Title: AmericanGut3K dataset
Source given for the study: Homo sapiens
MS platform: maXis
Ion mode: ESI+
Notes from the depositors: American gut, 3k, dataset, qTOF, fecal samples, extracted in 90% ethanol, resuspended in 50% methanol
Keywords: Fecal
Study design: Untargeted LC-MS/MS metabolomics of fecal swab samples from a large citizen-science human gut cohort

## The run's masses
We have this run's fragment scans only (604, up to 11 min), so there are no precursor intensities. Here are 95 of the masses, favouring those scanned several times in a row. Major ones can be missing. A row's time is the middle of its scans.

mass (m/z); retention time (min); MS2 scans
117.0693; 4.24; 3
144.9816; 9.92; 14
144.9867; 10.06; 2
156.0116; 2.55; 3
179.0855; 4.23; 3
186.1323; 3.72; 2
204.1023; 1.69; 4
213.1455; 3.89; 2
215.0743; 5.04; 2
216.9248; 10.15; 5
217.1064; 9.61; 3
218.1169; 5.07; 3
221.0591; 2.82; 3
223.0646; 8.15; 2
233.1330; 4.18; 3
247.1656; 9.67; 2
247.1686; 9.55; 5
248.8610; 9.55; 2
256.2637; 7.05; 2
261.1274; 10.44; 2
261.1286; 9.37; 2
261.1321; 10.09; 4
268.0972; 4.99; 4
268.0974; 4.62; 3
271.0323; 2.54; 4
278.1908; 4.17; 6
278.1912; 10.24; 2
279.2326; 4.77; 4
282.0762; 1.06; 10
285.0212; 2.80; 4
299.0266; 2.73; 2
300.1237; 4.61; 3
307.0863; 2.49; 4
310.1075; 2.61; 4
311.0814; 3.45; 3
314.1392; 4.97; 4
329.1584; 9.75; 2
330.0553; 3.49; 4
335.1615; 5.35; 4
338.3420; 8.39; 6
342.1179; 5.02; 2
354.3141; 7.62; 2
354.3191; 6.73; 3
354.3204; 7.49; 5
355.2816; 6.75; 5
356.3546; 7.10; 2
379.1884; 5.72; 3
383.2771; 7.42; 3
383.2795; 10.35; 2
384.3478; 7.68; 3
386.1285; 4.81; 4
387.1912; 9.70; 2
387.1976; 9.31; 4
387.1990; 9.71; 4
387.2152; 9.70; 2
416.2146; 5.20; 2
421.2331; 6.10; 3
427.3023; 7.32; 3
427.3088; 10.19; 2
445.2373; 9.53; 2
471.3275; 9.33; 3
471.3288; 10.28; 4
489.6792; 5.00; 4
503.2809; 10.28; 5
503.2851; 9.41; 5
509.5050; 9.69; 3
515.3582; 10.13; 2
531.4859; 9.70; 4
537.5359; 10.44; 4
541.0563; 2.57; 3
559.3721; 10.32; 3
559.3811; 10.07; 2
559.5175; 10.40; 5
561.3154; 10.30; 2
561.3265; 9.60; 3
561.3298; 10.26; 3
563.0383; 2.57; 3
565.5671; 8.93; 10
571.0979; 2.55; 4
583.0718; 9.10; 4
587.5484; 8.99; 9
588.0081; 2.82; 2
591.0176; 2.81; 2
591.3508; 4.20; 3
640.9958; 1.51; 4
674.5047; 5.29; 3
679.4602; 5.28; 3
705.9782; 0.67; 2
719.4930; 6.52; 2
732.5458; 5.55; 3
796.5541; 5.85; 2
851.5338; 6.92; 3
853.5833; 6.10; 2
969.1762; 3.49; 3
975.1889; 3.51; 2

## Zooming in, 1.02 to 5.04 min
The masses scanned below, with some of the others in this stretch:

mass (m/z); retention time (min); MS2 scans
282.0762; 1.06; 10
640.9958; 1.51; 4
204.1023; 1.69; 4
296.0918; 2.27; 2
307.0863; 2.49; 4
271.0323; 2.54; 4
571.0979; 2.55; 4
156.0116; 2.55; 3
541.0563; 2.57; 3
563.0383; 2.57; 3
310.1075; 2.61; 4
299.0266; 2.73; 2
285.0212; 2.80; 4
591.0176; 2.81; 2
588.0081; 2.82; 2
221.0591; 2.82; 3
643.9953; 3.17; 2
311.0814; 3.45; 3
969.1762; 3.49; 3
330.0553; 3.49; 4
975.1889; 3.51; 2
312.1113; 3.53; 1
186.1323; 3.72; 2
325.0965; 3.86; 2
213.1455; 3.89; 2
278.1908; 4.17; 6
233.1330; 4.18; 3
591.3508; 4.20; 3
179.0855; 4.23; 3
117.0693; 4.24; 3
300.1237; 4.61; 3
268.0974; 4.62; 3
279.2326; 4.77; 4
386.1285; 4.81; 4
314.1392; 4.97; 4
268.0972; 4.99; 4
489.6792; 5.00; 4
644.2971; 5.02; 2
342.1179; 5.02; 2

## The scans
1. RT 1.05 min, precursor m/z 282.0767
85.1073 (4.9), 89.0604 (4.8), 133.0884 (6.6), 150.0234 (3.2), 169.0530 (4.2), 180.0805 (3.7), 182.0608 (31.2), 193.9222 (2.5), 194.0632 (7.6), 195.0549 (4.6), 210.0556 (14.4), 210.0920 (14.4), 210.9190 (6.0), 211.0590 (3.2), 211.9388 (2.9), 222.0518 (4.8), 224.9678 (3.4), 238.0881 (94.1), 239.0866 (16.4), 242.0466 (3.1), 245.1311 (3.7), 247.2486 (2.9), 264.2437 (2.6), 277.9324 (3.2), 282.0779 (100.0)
Formula only (level 4): C11H14F3NO2S, [M+H]+.
Assigned peaks:
  182.0608 C9H9FNO2+
  210.0556 C8H11F3NS+ (C3H4O2 lost)
  210.0920 C11H13FNO2+
  238.0881 C10H15F3NS+ (CO2 lost)
  282.0779 precursor

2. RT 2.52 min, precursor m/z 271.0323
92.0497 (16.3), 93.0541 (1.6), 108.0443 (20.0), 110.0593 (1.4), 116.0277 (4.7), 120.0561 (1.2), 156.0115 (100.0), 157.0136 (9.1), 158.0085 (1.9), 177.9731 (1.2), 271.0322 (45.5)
sulfamethizole, C9H10N4O2S2, [M+H]+, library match (level 2). SMILES Cc1nnc(NS(=O)(=O)c2ccc(N)cc2)s1.
Assigned peaks:
  92.0497 C6H6N+ (*c1ccc(N)cc1)
  108.0443 C6H6NO+
  116.0277 C3H6N3S+
  156.0115 C6H6NO2S+ (*S(=O)(=O)c1ccc(N)cc1)
  158.0085 C6H8NS2+
  271.0322 precursor

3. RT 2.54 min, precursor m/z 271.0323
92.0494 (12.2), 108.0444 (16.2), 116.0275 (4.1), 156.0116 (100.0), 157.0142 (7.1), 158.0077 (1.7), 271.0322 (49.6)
Neutral formula C9H10N4O2S2 ([M+H]+); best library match sulfamethizole, SMILES Cc1nnc(NS(=O)(=O)c2ccc(N)cc2)s1. A positional isomer or stereoisomer could give the same spectrum.
Assigned peaks:
  92.0494 C6H6N+ (*c1ccc(N)cc1)
  108.0444 C6H6NO+
  116.0275 C3H6N3S+
  156.0116 C6H6NO2S+ (*S(=O)(=O)c1ccc(N)cc1)
  271.0322 precursor

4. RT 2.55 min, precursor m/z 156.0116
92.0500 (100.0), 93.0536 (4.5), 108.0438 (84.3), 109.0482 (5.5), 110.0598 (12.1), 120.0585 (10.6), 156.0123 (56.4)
Ion formula C6H6NO2S+; adduct and structure open.
Assigned peaks:
  92.0500 C6H6N+ (O2S lost)
  108.0438 C6H6NO+ (OS lost)
  156.0123 precursor

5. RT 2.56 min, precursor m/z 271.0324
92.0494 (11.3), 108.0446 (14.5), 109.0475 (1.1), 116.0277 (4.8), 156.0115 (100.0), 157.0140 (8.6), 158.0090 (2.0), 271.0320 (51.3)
[M+H]+ of sulfamethizole (C9H10N4O2S2); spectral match. c1(N)ccc(S(=O)(=O)Nc2nnc(C)s2)cc1.
Assigned peaks:
  92.0494 C6H6N+ (*c1ccc(N)cc1)
  108.0446 C6H6NO+
  116.0277 C3H6N3S+
  156.0115 C6H6NO2S+ (*S(=O)(=O)c1ccc(N)cc1)
  158.0090 C6H8NS2+
  271.0320 precursor

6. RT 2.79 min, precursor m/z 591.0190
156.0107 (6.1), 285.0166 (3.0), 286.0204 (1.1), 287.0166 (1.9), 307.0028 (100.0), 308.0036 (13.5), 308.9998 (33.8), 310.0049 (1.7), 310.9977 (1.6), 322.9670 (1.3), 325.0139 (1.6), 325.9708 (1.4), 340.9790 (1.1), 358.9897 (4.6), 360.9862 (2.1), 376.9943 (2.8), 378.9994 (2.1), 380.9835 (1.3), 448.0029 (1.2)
Ion formula C20H18Cl2N8NaO4S2+; adduct and structure open.

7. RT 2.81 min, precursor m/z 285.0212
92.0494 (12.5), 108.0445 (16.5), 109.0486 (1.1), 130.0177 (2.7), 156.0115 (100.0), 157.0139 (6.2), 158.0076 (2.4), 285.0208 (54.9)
Sulfachloropyridazine, Nc1ccc(S(=O)(=O)Nc2ccc(Cl)nn2)cc1; C10H9ClN4O2S, [M+H]+. No standard was run. Class: Benzene and substituted derivatives.
Chance of each structure for C10H9ClN4O2S [M+H]+:
  Sulfachloropyridazine, Nc1ccc(S(=O)(=O)Nc2ccc(Cl)nn2)cc1, p=0.91
  Sulfaclozine, Nc1ccc(S(=O)(=O)Nc2cncc(Cl)n2)cc1, p=0.04
  something else, p=0.05
Assigned peaks:
  92.0494 C6H6N+ (*c1ccc(N)cc1)
  108.0445 C6H6NO+
  156.0115 C6H6NO2S+ (*S(=O)(=O)c1ccc(N)cc1)
  285.0208 precursor

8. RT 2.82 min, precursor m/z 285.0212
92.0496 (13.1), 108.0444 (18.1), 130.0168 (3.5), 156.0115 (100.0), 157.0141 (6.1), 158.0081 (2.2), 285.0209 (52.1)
Sulfachloropyridazine, Nc1ccc(S(=O)(=O)Nc2ccc(Cl)nn2)cc1; C10H9ClN4O2S, [M+H]+. No standard was run.
Chance of each structure for C10H9ClN4O2S [M+H]+:
  Sulfachloropyridazine, Nc1ccc(S(=O)(=O)Nc2ccc(Cl)nn2)cc1, p=0.91
  Sulfaclozine, Nc1ccc(S(=O)(=O)Nc2cncc(Cl)n2)cc1, p=0.04
  something else, p=0.05
Assigned peaks:
  92.0496 C6H6N+ (*c1ccc(N)cc1)
  108.0444 C6H6NO+
  156.0115 C6H6NO2S+ (*S(=O)(=O)c1ccc(N)cc1)
  285.0209 precursor

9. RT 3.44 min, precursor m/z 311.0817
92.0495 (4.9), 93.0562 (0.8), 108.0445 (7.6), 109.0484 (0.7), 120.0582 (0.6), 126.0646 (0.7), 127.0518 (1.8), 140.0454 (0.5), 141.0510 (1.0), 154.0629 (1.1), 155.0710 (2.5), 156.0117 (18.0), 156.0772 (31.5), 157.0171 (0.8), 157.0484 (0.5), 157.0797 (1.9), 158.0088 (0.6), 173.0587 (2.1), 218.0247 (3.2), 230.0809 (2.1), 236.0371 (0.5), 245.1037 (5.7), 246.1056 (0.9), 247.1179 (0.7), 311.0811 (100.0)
Ion formula C12H15N4O4S+; adduct and structure open. Class: Benzene and substituted derivatives.
Assigned peaks:
  92.0495 C6H6N+
  108.0445 C6H6NO+
  156.0117 C6H6NO2S+
  156.0772 C6H10N3O2+
  218.0247 C9H6N4OS+•
  245.1037 C12H13N4O2+ (H2O2S lost)
  311.0811 precursor

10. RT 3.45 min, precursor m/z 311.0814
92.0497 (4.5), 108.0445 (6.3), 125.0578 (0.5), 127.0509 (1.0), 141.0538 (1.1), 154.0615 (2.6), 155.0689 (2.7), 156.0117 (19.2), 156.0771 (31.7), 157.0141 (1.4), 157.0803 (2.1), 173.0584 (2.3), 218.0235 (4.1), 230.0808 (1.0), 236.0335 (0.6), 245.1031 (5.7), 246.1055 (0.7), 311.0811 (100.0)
Level 2: Sulfadimethoxine | C12H14N4O4S | [M+H]+ | COc1cc(NS(=O)(=O)c2ccc(N)cc2)nc(OC)n1 Could also be Sulfadoxine (COc1ncnc(NS(=O)(=O)c2ccc(N)cc2)c1OC).
Assigned peaks:
  92.0497 C6H6N+
  108.0445 C6H6NO+
  127.0509 C5H7N2O2+
  154.0615 C6H8N3O2+
  156.0117 C6H6NO2S+
  156.0771 C6H10N3O2+
  218.0235 C6H8N3O4S+ (C6H7N lost)
  245.1031 C12H13N4O2+ (H2O2S lost)
  311.0811 precursor

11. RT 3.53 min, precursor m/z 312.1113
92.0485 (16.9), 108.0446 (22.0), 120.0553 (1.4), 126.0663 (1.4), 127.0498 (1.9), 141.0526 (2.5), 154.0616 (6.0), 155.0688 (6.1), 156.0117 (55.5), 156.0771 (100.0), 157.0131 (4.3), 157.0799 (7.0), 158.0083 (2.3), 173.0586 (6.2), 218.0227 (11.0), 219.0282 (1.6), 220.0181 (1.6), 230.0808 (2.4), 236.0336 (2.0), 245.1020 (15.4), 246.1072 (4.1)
Small ions: 108.0446 C6H6NO+, 92.0485 C6H6N+.

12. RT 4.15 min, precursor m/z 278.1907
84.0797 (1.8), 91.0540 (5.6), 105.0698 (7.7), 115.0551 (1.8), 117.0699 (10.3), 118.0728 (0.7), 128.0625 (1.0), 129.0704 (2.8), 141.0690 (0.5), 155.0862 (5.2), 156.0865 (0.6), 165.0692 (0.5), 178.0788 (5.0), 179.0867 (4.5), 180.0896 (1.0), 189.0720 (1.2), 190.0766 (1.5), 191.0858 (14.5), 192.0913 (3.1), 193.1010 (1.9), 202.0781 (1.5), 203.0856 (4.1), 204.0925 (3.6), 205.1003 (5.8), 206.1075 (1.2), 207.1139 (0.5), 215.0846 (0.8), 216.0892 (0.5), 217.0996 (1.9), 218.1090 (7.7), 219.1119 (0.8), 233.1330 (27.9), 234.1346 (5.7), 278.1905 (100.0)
Ion formula C20H24N+; adduct and structure open.
Assigned peaks:
  84.0797 C5H10N+
  91.0540 C7H7+
  105.0698 C8H9+
  117.0699 C9H9+
  129.0704 C10H9+
  155.0862 C12H11+
  191.0858 C15H11+ (C5H13N lost)
  193.1010 C15H13+ (C5H11N lost)
  204.0925 C16H12+•
  205.1003 C16H13+ (C4H11N lost)
  218.1090 C17H14+•
  233.1330 C18H17+ (C2H7N lost)
  278.1905 precursor

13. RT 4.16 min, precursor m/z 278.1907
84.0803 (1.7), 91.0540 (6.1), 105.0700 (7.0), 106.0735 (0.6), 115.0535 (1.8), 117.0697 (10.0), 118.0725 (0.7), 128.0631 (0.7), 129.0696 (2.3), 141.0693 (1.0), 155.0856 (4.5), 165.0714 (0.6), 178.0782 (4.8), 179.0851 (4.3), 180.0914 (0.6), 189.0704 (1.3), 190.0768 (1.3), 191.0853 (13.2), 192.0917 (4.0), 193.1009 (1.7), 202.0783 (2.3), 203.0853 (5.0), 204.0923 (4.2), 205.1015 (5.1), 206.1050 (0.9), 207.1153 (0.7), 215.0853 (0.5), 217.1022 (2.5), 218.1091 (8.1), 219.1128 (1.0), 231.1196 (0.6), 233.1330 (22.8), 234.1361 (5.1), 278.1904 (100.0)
Ion formula C20H24N+; adduct and structure open.
Assigned peaks:
  84.0803 C5H10N+
  91.0540 C7H7+
  105.0700 C8H9+
  115.0535 C9H7+
  117.0697 C9H9+
  129.0696 C10H9+
  141.0693 C11H9+
  155.0856 C12H11+
  178.0782 C14H10+•
  179.0851 C14H11+ (C6H13N lost)
  191.0853 C15H11+ (C5H13N lost)
  193.1009 C15H13+ (C5H11N lost)
  204.0923 C16H12+•
  205.1015 C16H13+ (C4H11N lost)
  218.1091 C17H14+•
  233.1330 C18H17+ (C2H7N lost)
  278.1904 precursor

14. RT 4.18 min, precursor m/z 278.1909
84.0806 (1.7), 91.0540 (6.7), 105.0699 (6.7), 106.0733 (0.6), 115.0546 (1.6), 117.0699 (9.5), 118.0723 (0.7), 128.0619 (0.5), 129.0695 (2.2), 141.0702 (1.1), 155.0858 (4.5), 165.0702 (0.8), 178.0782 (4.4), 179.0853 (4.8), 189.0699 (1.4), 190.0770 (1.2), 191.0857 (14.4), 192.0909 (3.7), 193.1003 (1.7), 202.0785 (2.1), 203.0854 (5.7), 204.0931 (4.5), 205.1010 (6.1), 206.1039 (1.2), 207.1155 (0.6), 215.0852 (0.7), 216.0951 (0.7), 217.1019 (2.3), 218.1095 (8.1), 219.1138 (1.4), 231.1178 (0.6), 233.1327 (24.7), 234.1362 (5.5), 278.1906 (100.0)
Ion formula C20H24N+; adduct and structure open. Class: Dibenzocycloheptenes.
Assigned peaks:
  84.0806 C5H10N+
  91.0540 C7H7+
  105.0699 C8H9+
  115.0546 C9H7+
  117.0699 C9H9+
  129.0695 C10H9+
  141.0702 C11H9+
  155.0858 C12H11+
  178.0782 C14H10+•
  179.0853 C14H11+ (C6H13N lost)
  191.0857 C15H11+ (C5H13N lost)
  193.1003 C15H13+ (C5H11N lost)
  204.0931 C16H12+•
  205.1010 C16H13+ (C4H11N lost)
  218.1095 C17H14+•
  233.1327 C18H17+ (C2H7N lost)
  278.1906 precursor

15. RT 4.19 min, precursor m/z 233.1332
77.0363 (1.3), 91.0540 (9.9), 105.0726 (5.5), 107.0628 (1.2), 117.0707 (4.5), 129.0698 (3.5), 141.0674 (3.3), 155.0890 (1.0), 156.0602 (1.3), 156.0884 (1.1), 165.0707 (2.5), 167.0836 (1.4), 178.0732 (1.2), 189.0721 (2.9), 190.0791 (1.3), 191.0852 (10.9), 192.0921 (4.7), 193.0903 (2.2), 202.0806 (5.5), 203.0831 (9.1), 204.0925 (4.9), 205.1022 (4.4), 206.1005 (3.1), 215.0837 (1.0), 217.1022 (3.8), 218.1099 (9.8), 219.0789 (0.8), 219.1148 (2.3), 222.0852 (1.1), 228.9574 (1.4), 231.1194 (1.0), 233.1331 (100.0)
Ion formula C18H17+; adduct and structure open. This scan alone may not settle the call.

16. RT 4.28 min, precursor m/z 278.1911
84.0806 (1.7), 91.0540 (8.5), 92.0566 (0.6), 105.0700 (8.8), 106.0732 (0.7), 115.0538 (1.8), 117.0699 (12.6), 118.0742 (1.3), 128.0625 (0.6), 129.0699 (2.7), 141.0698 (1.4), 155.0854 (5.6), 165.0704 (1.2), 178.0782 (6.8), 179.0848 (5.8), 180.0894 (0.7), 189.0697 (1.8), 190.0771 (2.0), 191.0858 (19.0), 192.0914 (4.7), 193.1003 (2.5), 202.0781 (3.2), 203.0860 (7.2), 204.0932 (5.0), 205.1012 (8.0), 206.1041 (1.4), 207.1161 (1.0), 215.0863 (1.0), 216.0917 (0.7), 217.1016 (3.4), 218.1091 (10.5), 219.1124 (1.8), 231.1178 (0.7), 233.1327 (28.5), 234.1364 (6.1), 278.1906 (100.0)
Ion formula C20H24N+; adduct and structure open.
Assigned peaks:
  84.0806 C5H10N+
  91.0540 C7H7+
  105.0700 C8H9+
  115.0538 C9H7+
  117.0699 C9H9+
  129.0699 C10H9+
  141.0698 C11H9+
  155.0854 C12H11+
  165.0704 C13H9+
  178.0782 C14H10+•
  179.0848 C14H11+ (C6H13N lost)
  191.0858 C15H11+ (C5H13N lost)
  193.1003 C15H13+ (C5H11N lost)
  204.0932 C16H12+•
  205.1012 C16H13+ (C4H11N lost)
  218.1091 C17H14+•
  233.1327 C18H17+ (C2H7N lost)
  278.1906 precursor

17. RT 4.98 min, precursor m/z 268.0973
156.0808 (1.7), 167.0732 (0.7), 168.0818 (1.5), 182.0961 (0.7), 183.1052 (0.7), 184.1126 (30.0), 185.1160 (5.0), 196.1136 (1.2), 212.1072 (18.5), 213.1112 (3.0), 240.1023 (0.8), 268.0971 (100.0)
Ion formula C16H14NO3+; adduct and structure open. May be an in-source fragment.
Assigned peaks:
  156.0808 C11H10N+
  184.1126 C13H14N+ (C3O3 lost)
  212.1072 C14H14NO+ (C2O2 lost)
  268.0971 precursor

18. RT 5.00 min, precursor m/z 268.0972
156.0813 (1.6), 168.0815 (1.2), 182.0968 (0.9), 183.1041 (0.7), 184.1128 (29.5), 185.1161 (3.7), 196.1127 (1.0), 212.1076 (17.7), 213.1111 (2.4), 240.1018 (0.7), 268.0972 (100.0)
Ion formula C16H14NO3+; adduct and structure open. May be an in-source fragment.
Assigned peaks:
  156.0813 C11H10N+
  184.1128 C13H14N+ (C3O3 lost)
  212.1076 C14H14NO+ (C2O2 lost)
  268.0972 precursor

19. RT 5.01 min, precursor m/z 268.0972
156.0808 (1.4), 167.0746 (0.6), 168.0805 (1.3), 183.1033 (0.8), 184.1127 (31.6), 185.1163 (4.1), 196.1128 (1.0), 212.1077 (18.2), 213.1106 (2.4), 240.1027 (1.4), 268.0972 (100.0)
Ion formula C16H14NO3+; adduct and structure open. May be an in-source fragment.
Assigned peaks:
  156.0808 C11H10N+
  184.1127 C13H14N+ (C3O3 lost)
  212.1077 C14H14NO+ (C2O2 lost)
  240.1027 C15H14NO2+ (CO lost)
  268.0972 precursor

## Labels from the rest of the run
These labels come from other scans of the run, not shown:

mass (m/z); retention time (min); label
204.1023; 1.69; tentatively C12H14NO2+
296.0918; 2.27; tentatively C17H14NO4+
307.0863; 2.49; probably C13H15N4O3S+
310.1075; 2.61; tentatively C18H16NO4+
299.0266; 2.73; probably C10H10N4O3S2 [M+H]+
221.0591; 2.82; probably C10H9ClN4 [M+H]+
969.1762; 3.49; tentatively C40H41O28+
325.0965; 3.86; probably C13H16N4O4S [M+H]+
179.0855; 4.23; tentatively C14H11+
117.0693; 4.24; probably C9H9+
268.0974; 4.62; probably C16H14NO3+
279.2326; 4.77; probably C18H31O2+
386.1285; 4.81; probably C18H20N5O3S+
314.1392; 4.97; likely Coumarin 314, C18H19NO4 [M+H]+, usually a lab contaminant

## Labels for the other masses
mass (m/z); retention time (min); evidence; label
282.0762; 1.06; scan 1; probably C11H14F3NO2S [M+H]+
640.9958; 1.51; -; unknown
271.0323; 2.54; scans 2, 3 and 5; putatively sulfamethizole, C9H10N4O2S2 [M+H]+, often an added standard
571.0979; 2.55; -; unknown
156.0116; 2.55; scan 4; C6H6NO2S+
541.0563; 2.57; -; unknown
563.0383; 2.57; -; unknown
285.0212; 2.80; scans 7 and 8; Sulfachloropyridazine, C10H9ClN4O2S [M+H]+, often an added standard
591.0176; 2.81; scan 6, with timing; probably [2M+Na]+ of the molecule that gives 285.0212 (Sulfachloropyridazine), often an added standard
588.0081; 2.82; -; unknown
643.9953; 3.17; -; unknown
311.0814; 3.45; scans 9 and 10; putatively Sulfadimethoxine or an isomer, C12H14N4O4S [M+H]+, often an added standard
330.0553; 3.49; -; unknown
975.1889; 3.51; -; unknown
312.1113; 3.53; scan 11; unknown
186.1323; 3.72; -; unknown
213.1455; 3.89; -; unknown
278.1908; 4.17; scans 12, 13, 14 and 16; C20H24N+
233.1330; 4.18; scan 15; probably C18H17+
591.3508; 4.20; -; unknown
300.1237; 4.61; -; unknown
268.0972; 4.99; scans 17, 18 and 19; C16H14NO3+
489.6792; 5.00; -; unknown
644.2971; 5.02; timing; probably [2M+NH4]+ of the molecule that gives 314.1392 (likely Coumarin 314), usually a lab contaminant
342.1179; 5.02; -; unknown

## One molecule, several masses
- At 2.80 min, 2 masses probably come from one molecule, Sulfachloropyridazine (C10H9ClN4O2S), often an added standard: 285.0212 [M+H]+ and 591.0176 [2M+Na]+.
- At 4.97 min, 2 masses probably come from one molecule, likely Coumarin 314 (C18H19NO4), usually a lab contaminant: 314.1392 [M+H]+ and 644.2971 [2M+NH4]+.